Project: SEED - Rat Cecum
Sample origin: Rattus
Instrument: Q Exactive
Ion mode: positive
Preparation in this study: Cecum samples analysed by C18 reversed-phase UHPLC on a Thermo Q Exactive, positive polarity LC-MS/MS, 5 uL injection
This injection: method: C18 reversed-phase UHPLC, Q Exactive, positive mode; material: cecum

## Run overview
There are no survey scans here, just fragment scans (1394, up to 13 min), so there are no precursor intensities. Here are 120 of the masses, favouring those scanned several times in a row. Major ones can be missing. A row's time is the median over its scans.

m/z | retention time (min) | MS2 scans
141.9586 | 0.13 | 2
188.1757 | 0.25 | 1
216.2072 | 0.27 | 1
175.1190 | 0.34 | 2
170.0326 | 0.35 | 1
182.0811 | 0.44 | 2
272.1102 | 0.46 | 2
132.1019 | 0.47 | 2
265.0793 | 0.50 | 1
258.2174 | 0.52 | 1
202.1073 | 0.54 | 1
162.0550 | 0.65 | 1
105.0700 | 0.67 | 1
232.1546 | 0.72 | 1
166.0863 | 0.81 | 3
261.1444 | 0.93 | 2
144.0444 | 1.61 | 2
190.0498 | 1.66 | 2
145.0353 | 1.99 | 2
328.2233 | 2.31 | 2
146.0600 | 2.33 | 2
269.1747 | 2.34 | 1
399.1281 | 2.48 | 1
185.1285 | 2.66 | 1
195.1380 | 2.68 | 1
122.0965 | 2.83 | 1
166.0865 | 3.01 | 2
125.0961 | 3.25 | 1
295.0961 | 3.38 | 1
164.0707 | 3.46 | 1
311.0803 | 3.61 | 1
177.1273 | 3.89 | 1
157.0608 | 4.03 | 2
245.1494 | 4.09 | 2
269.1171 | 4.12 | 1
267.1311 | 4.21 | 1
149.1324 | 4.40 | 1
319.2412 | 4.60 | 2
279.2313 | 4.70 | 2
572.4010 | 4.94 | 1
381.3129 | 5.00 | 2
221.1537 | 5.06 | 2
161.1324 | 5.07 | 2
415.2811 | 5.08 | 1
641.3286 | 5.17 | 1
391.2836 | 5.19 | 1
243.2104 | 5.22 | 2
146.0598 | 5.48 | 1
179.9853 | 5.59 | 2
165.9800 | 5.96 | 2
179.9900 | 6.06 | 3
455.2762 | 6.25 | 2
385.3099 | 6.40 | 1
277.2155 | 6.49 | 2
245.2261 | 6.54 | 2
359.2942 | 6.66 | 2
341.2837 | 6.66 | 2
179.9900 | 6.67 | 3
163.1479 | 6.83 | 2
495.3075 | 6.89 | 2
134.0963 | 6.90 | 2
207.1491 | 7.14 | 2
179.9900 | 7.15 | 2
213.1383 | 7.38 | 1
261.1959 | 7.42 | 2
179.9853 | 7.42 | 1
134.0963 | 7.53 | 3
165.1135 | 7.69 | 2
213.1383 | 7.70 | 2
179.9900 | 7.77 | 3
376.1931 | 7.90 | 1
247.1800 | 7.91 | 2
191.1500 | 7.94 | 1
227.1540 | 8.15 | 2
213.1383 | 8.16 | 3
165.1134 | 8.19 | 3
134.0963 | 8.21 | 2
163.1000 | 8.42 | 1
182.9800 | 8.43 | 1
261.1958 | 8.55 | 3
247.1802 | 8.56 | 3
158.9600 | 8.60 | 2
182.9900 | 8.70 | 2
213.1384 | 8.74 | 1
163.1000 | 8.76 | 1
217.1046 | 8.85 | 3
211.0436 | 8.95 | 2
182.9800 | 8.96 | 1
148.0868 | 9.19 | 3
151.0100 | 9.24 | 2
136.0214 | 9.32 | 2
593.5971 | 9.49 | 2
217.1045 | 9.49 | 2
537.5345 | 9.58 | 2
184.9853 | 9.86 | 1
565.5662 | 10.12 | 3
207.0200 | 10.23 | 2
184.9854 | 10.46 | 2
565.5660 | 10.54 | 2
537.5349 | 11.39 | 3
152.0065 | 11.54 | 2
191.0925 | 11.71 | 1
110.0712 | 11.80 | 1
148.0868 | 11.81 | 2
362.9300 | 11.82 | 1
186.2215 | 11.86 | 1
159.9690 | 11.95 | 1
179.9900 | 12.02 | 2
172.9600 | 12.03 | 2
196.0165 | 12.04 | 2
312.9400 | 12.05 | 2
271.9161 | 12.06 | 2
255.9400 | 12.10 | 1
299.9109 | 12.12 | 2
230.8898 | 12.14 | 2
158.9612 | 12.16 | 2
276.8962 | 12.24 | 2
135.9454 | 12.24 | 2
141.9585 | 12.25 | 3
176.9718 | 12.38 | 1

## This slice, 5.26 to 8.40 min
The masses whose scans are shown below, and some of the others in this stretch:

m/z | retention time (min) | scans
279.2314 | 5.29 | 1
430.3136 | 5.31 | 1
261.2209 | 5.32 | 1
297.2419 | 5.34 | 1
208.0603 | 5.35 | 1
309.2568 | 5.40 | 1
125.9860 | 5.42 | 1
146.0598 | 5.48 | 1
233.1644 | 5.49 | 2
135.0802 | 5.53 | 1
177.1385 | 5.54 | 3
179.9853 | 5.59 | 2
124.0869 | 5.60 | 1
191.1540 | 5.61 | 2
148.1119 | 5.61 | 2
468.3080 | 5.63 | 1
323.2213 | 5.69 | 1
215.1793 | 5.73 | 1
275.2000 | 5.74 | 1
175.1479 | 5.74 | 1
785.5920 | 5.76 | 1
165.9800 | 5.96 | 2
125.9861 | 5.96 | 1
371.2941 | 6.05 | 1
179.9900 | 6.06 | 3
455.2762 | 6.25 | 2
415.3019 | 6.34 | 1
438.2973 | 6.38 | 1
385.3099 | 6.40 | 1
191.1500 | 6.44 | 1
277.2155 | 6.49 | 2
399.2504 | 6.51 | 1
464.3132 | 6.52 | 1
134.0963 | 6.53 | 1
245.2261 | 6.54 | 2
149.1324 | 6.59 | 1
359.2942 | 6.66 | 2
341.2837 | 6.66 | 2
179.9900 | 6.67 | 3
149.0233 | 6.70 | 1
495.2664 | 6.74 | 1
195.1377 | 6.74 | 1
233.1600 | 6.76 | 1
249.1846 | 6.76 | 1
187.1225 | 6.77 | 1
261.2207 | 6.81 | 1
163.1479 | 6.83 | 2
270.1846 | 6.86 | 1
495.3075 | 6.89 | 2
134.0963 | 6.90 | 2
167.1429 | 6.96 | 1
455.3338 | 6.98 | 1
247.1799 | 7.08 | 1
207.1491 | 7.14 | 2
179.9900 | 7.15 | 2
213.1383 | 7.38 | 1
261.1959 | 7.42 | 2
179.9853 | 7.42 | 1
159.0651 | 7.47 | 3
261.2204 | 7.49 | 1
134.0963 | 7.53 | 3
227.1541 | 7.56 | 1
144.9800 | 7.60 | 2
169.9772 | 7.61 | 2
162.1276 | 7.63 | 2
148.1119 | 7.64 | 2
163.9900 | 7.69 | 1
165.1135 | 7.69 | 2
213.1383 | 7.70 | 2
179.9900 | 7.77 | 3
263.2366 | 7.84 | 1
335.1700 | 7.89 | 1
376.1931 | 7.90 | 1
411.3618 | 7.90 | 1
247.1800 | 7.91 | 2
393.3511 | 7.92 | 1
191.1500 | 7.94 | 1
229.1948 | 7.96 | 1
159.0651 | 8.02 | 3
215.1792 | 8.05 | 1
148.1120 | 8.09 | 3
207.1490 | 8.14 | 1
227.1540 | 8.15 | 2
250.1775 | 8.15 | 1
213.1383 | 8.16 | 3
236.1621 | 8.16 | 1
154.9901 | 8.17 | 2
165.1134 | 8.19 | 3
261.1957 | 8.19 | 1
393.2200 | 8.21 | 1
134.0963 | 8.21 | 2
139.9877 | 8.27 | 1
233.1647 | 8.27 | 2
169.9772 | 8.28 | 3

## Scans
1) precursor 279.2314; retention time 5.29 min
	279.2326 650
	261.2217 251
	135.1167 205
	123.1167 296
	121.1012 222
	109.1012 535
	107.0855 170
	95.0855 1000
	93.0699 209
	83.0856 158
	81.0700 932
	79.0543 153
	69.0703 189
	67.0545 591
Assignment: The ion is C18H31O2+. Likely class: Fatty Acyls.
Annotated peaks: 67.0545 = C5H7+; 69.0703 = C5H9+; 79.0543 = C6H7+; 81.0700 = C6H9+ (loss of C12H22O2); 83.0856 = C6H11+ (loss of C12H20O2); 93.0699 = C7H9+ (loss of C11H22O2); 95.0855 = C7H11+ (loss of C11H20O2); 107.0855 = C8H11+ (loss of C10H20O2); 109.1012 = C8H13+ (loss of C10H18O2); 121.1012 = C9H13+ (loss of C9H18O2); 123.1167 = C9H15+ (loss of C9H16O2); 135.1167 = C10H15+ (loss of C8H16O2); 261.2217 = C18H29O+ (loss of H2O); 279.2326 = C18H31O2+ (precursor)

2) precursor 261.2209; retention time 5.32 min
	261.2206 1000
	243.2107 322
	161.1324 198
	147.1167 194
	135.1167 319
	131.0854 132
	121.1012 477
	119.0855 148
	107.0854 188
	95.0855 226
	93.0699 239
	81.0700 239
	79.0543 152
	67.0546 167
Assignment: The ion is C18H29O+.
Annotated peaks: 67.0546 = C5H7+ (loss of C13H22O); 79.0543 = C6H7+ (loss of C12H22O); 81.0700 = C6H9+ (loss of C12H20O); 93.0699 = C7H9+ (loss of C11H20O); 95.0855 = C7H11+ (loss of C11H18O); 107.0854 = C8H11+ (loss of C10H18O); 119.0855 = C9H11+ (loss of C9H18O); 121.1012 = C9H13+ (loss of C9H16O); 131.0854 = C10H11+ (loss of C8H18O); 135.1167 = C10H15+ (loss of C8H14O); 147.1167 = C11H15+ (loss of C7H14O); 161.1324 = C12H17+ (loss of C6H12O); 243.2107 = C18H27+ (loss of H2O); 261.2206 = C18H29O+ (precursor)

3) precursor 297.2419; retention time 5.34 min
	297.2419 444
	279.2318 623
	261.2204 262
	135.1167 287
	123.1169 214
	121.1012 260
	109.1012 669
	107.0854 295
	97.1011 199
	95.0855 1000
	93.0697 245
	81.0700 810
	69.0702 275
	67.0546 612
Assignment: Tentatively the lipid FA 18:1;O2 (C18H34O4, [M+H-H2O]+).
Annotated peaks: 67.0546 = C5H7+; 69.0702 = C5H9+; 81.0700 = C6H9+; 93.0697 = C7H9+; 95.0855 = C7H11+; 97.1011 = C7H13+; 107.0854 = C8H11+ (loss of C10H22O3); 109.1012 = C8H13+ (loss of C10H20O3); 121.1012 = C9H13+ (loss of C9H20O3); 123.1169 = C9H15+ (loss of C9H18O3); 135.1167 = C10H15+ (loss of C8H18O3); 261.2204 = C18H29O+ (loss of 2 H2O); 279.2318 = C18H31O2+ (loss of H2O); 297.2419 = C18H33O3+ (precursor)

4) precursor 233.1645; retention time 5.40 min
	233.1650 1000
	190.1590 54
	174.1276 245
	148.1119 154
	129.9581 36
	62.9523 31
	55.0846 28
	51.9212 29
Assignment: The ion is C14H21N2O+.
Annotated peaks: 148.1119 = C10H14N+ (loss of C4H7NO); 174.1276 = C12H16N+ (loss of C2H5NO); 190.1590 = C13H20N+ (loss of HNCO); 233.1650 = C14H21N2O+ (precursor)

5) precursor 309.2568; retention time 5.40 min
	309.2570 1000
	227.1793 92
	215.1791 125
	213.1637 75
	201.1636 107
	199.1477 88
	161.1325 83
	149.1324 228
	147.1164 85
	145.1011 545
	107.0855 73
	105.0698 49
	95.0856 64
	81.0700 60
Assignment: The ion is C23H33+. May be an in-source fragment.
Annotated peaks: 81.0700 = C6H9+; 95.0856 = C7H11+; 105.0698 = C8H9+; 107.0855 = C8H11+; 145.1011 = C11H13+ (loss of C12H20); 147.1164 = C11H15+ (loss of C12H18); 149.1324 = C11H17+ (loss of C12H16); 161.1325 = C12H17+ (loss of C11H16); 199.1477 = C15H19+ (loss of C8H14); 201.1636 = C15H21+ (loss of C8H12); 213.1637 = C16H21+ (loss of C7H12); 215.1791 = C16H23+ (loss of C7H10); 227.1793 = C17H23+ (loss of C6H10); 309.2570 = C23H33+ (precursor)

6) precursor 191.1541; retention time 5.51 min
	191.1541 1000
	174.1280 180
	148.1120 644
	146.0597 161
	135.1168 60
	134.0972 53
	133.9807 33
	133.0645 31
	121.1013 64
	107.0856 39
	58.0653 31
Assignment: C12H19N2+; most likely C12H18N2 as [M+H]+. No structure assigned.
Annotated peaks: 58.0653 = C3H8N+ (loss of C9H11N); 107.0856 = C8H11+ (loss of C4H8N2); 121.1013 = C9H13+ (loss of C3H6N2); 134.0972 = C9H12N+ (loss of C3H7N); 135.1168 = C10H15+ (loss of C2H4N2); 148.1120 = C10H14N+ (loss of C2H5N); 174.1280 = C12H16N+ (loss of NH3); 191.1541 = C12H19N2+ (precursor)

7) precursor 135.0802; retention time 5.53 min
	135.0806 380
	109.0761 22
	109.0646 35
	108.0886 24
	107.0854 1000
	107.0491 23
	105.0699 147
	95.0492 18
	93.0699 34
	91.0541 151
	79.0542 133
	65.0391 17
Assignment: The ion is C9H11O+.
Annotated peaks: 79.0542 = C6H7+ (loss of C3H4O); 91.0541 = C7H7+ (loss of C2H4O); 105.0699 = C8H9+ (loss of CH2O); 107.0854 = C8H11+ (loss of CO); 135.0806 = C9H11O+ (precursor)

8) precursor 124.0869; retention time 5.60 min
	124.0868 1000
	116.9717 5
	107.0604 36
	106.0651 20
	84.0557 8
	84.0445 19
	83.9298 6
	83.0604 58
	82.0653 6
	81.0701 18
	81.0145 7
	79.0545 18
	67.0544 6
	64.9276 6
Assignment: The ion is C6H10N3+. Likely class: Diazines.
Annotated peaks: 67.0544 = C5H7+ (loss of CH3N3); 82.0653 = C5H8N+ (loss of CH2N2); 83.0604 = C4H7N2+ (loss of C2H3N); 84.0557 = C3H6N3+ (loss of C3H4); 107.0604 = C6H7N2+ (loss of NH3); 124.0868 = C6H10N3+ (precursor)

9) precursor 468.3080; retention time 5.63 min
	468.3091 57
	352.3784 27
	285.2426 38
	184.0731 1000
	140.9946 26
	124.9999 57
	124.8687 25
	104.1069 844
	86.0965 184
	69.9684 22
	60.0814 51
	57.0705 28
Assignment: Lipid: LPC 14:0 (C22H46NO7P, [M+H]+). Branching and the place of the chain on the backbone are not determined.
Annotated peaks: 60.0814 = C3H10N+; 86.0965 = C5H12N+; 104.1069 = C5H14NO+; 124.9999 = C2H6O4P+; 184.0731 = C5H15NO4P+; 468.3091 = C22H47NO7P+ (precursor)

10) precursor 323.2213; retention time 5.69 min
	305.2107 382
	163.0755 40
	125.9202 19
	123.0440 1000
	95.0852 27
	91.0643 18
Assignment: C19H31O4+; most likely C19H30O4 as [M+H]+. No structure assigned.
Candidates for C19H30O4 [M+H]+, with the chance of each: O=C(O)CCCCCCCCCCCCc1cc(O)cc(O)c1 (in silico) (0.17); not listed (0.83)
Annotated peaks: 123.0440 = C7H7O2+; 305.2107 = C19H29O3+ (loss of H2O)

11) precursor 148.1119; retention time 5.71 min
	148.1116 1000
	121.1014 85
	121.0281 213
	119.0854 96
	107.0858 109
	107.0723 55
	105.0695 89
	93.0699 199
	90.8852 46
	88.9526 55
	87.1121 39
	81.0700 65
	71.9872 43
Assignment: The ion is C10H14N+.
Annotated peaks: 81.0700 = C6H9+ (loss of C4H5N); 93.0699 = C7H9+ (loss of C3H5N); 105.0695 = C8H9+ (loss of C2H5N); 107.0723 = C7H9N+•; 107.0858 = C8H11+ (loss of C2H3N); 119.0854 = C9H11+ (loss of CH3N); 121.1014 = C9H13+ (loss of HCN); 148.1116 = C10H14N+ (precursor)

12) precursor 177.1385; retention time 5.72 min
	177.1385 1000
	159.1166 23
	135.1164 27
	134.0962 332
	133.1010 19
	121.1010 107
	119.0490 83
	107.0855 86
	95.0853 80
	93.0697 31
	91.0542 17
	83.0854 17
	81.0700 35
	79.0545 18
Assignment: C11H17N2+; most likely C11H16N2 as [M+H]+. No structure assigned.
Candidates for C11H16N2 [M+H]+, with the chance of each: 1-(3-Methylphenyl)piperazine, Cc1cccc(N2CCNCC2)c1 (0.10); 1-(4-methylphenyl)piperazine, Cc1ccc(N2CCNCC2)cc1 (0.06); Ortho-Methylphenylpiperazine, Cc1ccccc1N1CCNCC1 (0.04); not listed (0.80)
Annotated peaks: 79.0545 = C6H7+ (loss of C5H10N2); 81.0700 = C6H9+ (loss of C5H8N2); 83.0854 = C6H11+ (loss of C5H6N2); 91.0542 = C7H7+ (loss of C4H10N2); 93.0697 = C7H9+ (loss of C4H8N2); 95.0853 = C7H11+ (loss of C4H6N2); 107.0855 = C8H11+ (loss of C3H6N2); 121.1010 = C9H13+ (loss of C2H4N2); 133.1010 = C10H13+ (loss of CH4N2); 134.0962 = C9H12N+ (loss of C2H5N); 135.1164 = C10H15+ (loss of CH2N2); 177.1385 = C11H17N2+ (precursor)

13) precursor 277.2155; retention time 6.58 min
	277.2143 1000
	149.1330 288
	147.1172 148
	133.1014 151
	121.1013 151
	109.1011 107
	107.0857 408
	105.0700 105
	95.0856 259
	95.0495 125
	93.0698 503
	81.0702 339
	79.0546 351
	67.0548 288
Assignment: Lipid FA 18:4 (C18H28O2, [M+H]+), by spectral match.
Annotated peaks: 67.0548 = C5H7+; 79.0546 = C6H7+ (loss of C12H22O2); 81.0702 = C6H9+ (loss of C12H20O2); 93.0698 = C7H9+ (loss of C11H20O2); 95.0856 = C7H11+ (loss of C11H18O2); 105.0700 = C8H9+ (loss of C10H20O2); 107.0857 = C8H11+ (loss of C10H18O2); 109.1011 = C8H13+ (loss of C10H16O2); 121.1013 = C9H13+ (loss of C9H16O2); 133.1014 = C10H13+ (loss of C8H16O2); 147.1172 = C11H15+ (loss of C7H14O2); 149.1330 = C11H17+ (loss of C7H12O2); 277.2143 = C18H29O2+ (precursor)

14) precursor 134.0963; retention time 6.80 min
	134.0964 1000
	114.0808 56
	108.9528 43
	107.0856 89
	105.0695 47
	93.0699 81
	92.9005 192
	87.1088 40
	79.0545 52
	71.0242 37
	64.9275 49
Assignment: Ion formula probably C9H12N+.

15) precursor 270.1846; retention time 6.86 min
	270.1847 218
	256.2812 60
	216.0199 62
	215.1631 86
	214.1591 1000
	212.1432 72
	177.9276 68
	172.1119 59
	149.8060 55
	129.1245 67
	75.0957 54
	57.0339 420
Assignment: C18H24NO+; most likely C18H23NO as [M+H]+. No structure assigned.
Annotated peaks: 57.0339 = C3H5O+; 172.1119 = C12H14N+ (loss of C6H10O); 212.1432 = C15H18N+ (loss of C3H6O); 214.1591 = C15H20N+ (loss of C3H4O); 270.1847 = C18H24NO+ (precursor)

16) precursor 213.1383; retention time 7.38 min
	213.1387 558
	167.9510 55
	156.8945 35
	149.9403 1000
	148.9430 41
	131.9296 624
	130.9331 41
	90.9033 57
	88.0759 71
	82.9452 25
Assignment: Reads as inorganic or metal-containing ion.

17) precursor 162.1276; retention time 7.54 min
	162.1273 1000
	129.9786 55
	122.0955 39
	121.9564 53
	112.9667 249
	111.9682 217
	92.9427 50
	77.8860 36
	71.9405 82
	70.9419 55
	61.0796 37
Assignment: The ion is C11H16N+. This ion alone may not settle the call.

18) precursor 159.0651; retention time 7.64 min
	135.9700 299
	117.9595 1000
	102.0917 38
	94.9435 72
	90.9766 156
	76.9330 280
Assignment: Reads as inorganic or metal-containing ion.

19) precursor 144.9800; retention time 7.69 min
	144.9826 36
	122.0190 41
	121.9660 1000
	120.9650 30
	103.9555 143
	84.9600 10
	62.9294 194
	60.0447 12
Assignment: Reads as inorganic or metal-containing ion.

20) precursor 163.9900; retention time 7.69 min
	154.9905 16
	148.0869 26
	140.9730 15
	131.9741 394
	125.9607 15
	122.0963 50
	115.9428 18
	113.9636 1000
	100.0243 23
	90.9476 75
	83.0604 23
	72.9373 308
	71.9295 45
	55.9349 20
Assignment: Reads as inorganic or metal-containing ion.

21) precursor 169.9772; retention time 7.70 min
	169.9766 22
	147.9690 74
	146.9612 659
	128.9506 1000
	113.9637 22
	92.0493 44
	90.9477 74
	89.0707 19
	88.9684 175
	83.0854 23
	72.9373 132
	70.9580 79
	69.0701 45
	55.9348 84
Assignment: Reads as inorganic or metal-containing ion.

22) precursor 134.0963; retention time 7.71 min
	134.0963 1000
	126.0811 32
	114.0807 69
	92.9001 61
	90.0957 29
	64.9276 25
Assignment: Ion formula probably C9H12N+.

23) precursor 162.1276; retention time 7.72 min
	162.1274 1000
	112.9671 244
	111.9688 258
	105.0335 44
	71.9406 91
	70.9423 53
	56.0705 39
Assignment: The ion is C11H16N+. This ion alone may not settle the call.

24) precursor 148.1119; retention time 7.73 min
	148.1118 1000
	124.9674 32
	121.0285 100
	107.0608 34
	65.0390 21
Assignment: Ion formula probably C10H14N+. A better scan would help confirm this.

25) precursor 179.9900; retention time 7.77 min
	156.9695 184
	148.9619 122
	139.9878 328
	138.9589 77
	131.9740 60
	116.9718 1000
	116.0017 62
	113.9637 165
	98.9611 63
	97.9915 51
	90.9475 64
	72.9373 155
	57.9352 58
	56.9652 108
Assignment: Reads as inorganic or metal-containing ion.

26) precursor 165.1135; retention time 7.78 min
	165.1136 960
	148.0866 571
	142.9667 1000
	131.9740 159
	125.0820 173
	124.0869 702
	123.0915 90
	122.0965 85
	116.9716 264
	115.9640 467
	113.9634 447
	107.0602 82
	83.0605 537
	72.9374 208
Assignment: Ion formula probably C8H13N4+.

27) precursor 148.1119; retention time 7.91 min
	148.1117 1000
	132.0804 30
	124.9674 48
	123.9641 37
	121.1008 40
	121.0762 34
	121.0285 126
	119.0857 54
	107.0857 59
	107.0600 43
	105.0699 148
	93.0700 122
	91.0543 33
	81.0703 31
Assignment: The ion is C10H14N+.
Annotated peaks: 81.0703 = C6H9+ (loss of C4H5N); 91.0543 = C7H7+ (loss of C3H7N); 93.0700 = C7H9+ (loss of C3H5N); 105.0699 = C8H9+ (loss of C2H5N); 107.0857 = C8H11+ (loss of C2H3N); 119.0857 = C9H11+ (loss of CH3N); 121.1008 = C9H13+ (loss of HCN); 132.0804 = C9H10N+ (loss of CH4); 148.1117 = C10H14N+ (precursor)

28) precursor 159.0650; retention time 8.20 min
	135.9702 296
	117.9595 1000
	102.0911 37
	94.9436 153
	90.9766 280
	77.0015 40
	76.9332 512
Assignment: Reads as inorganic or metal-containing ion.

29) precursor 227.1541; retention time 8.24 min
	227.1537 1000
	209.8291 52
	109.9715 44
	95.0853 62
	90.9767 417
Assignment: Ion formula probably C15H19N2+.

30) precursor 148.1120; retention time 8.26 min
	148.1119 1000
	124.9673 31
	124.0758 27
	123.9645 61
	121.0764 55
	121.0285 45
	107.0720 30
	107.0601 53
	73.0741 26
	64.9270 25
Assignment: Ion formula probably C10H14N+. A better scan would help confirm this.

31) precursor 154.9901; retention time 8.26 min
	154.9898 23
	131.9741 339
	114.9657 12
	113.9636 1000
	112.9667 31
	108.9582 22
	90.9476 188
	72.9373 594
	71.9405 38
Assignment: Reads as inorganic or metal-containing ion.

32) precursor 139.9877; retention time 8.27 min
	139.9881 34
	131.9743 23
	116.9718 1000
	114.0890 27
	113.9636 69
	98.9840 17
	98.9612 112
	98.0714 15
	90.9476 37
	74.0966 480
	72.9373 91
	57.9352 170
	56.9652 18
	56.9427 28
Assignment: Reads as inorganic or metal-containing ion. A better scan would help confirm this.

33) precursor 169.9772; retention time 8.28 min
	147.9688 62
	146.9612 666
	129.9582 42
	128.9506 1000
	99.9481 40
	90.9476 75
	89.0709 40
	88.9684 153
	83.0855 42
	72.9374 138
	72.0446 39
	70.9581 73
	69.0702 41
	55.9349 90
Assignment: Reads as inorganic or metal-containing ion.

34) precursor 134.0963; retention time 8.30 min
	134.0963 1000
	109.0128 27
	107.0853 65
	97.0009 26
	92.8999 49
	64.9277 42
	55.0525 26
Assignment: The ion is C9H12N+.

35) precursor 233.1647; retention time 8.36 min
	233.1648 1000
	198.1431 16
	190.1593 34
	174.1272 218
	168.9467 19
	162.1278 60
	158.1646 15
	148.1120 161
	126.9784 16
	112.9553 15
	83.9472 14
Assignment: C14H21N2O+; most likely C14H20N2O as [M+H]+. No structure assigned.
Annotated peaks: 148.1120 = C10H14N+ (loss of C4H7NO); 162.1278 = C11H16N+ (loss of C3H5NO); 174.1272 = C12H16N+ (loss of C2H5NO); 190.1593 = C13H20N+ (loss of HNCO); 233.1648 = C14H21N2O+ (precursor)

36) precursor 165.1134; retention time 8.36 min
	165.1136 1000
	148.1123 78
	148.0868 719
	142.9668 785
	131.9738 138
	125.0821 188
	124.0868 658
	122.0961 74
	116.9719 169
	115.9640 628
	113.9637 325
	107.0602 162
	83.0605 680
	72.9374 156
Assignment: Ion formula probably C8H13N4+.
Annotated peaks: 83.0605 = C4H7N2+ (loss of C4H6N2); 107.0602 = C6H7N2+ (loss of C2H6N2); 124.0868 = C6H10N3+ (loss of C2H3N); 125.0821 = C5H9N4+ (loss of C3H4); 148.0868 = C8H10N3+ (loss of NH3); 165.1136 = C8H13N4+ (precursor)

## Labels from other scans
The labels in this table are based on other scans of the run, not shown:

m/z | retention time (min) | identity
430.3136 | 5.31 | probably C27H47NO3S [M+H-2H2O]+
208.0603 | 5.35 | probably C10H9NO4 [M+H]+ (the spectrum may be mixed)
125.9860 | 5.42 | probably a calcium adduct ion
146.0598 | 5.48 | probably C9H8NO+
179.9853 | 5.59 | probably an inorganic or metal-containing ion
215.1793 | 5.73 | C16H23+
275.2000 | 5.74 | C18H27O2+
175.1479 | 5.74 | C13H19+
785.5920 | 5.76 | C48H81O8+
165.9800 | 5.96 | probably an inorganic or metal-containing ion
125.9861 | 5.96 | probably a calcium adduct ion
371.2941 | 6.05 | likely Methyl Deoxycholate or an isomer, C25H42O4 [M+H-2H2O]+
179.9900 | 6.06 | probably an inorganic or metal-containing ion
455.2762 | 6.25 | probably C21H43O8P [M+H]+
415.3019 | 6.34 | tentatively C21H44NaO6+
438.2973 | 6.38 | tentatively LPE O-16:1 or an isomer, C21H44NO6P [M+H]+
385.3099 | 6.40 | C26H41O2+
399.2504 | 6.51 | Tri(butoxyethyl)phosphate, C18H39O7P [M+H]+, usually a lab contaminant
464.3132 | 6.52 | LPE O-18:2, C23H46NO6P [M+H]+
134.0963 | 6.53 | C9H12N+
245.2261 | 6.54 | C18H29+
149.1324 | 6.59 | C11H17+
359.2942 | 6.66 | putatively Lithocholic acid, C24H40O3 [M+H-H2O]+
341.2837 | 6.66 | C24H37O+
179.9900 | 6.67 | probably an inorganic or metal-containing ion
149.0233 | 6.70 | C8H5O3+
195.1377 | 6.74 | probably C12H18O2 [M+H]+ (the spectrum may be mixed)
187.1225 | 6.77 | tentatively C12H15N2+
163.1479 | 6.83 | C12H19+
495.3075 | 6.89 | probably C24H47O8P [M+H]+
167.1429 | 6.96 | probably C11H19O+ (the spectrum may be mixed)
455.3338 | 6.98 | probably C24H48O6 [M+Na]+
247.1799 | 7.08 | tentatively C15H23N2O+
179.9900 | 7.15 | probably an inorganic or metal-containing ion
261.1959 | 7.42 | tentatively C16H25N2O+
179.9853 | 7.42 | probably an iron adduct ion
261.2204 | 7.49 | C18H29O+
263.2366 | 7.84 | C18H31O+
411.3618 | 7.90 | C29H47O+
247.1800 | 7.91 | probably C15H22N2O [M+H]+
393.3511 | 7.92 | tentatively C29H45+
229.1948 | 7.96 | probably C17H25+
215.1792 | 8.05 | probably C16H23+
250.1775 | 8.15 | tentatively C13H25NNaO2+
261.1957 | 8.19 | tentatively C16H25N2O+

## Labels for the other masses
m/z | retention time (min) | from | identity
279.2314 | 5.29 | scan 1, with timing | probably [M+H-2H2O]+ of the molecule that gives 297.2419 (tentatively FA 18:1;O2)
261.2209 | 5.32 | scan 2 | C18H29O+
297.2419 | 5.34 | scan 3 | tentatively FA 18:1;O2, C18H34O4 [M+H-H2O]+
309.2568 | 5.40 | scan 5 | probably C23H33+
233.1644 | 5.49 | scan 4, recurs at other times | C14H21N2O+ (perhaps background, or a peak's tail)
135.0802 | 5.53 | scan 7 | C9H11O+
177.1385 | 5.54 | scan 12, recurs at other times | probably C11H16N2 [M+H]+ (perhaps background, or a peak's tail)
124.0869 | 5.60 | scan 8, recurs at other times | C6H10N3+ (perhaps background, or a peak's tail)
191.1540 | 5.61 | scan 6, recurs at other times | probably C12H18N2 [M+H]+ (perhaps background, or a peak's tail)
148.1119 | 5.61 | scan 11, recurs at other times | C10H14N+ (perhaps background, or a peak's tail)
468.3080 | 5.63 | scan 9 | LPC 14:0, C22H46NO7P [M+H]+
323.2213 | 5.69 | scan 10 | probably C19H30O4 [M+H]+
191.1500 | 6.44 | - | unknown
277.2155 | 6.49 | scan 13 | putatively FA 18:4, C18H28O2 [M+H]+
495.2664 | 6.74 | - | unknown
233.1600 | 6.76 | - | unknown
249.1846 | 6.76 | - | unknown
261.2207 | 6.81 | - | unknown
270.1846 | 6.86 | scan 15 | probably C18H23NO [M+H]+
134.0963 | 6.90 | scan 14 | tentatively C9H12N+
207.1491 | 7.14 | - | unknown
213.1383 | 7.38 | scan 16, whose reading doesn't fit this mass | unknown
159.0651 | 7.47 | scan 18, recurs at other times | probably an inorganic or metal-containing ion (perhaps background, or a peak's tail)
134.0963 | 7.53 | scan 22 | tentatively C9H12N+
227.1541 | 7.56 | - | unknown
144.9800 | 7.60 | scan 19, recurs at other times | probably an inorganic or metal-containing ion (perhaps background, or a peak's tail)
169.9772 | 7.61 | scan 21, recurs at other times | probably an inorganic or metal-containing ion (perhaps background, or a peak's tail)
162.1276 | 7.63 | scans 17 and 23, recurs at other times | probably C11H16N+ (perhaps background, or a peak's tail)
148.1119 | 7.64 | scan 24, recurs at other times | tentatively C10H14N+ (perhaps background, or a peak's tail)
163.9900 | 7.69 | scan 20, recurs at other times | probably an inorganic or metal-containing ion (perhaps background, or a peak's tail)
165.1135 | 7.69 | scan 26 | tentatively C8H13N4+
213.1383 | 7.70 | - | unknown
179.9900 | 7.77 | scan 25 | probably an inorganic or metal-containing ion
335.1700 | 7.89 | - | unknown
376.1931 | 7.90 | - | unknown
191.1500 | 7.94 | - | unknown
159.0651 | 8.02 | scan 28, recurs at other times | probably an inorganic or metal-containing ion (perhaps background, or a peak's tail)
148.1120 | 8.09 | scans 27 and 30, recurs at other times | C10H14N+ (perhaps background, or a peak's tail)
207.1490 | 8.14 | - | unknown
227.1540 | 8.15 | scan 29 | tentatively C15H19N2+
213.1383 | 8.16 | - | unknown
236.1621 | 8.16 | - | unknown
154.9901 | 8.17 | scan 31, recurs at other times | probably an inorganic or metal-containing ion (perhaps background, or a peak's tail)
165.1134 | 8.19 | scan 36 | tentatively C8H13N4+
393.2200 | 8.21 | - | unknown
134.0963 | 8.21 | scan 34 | probably C9H12N+
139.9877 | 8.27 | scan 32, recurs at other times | probably an inorganic or metal-containing ion (perhaps background, or a peak's tail)
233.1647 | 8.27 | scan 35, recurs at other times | probably C14H20N2O [M+H]+ (perhaps background, or a peak's tail)
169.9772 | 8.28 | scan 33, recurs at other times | probably an inorganic or metal-containing ion (perhaps background, or a peak's tail)

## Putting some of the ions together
- At 5.34 min, 2 masses probably come from one molecule, tentatively FA 18:1;O2 (C18H34O4): 297.2419 [M+H-H2O]+ and 279.2314 [M+H-2H2O]+.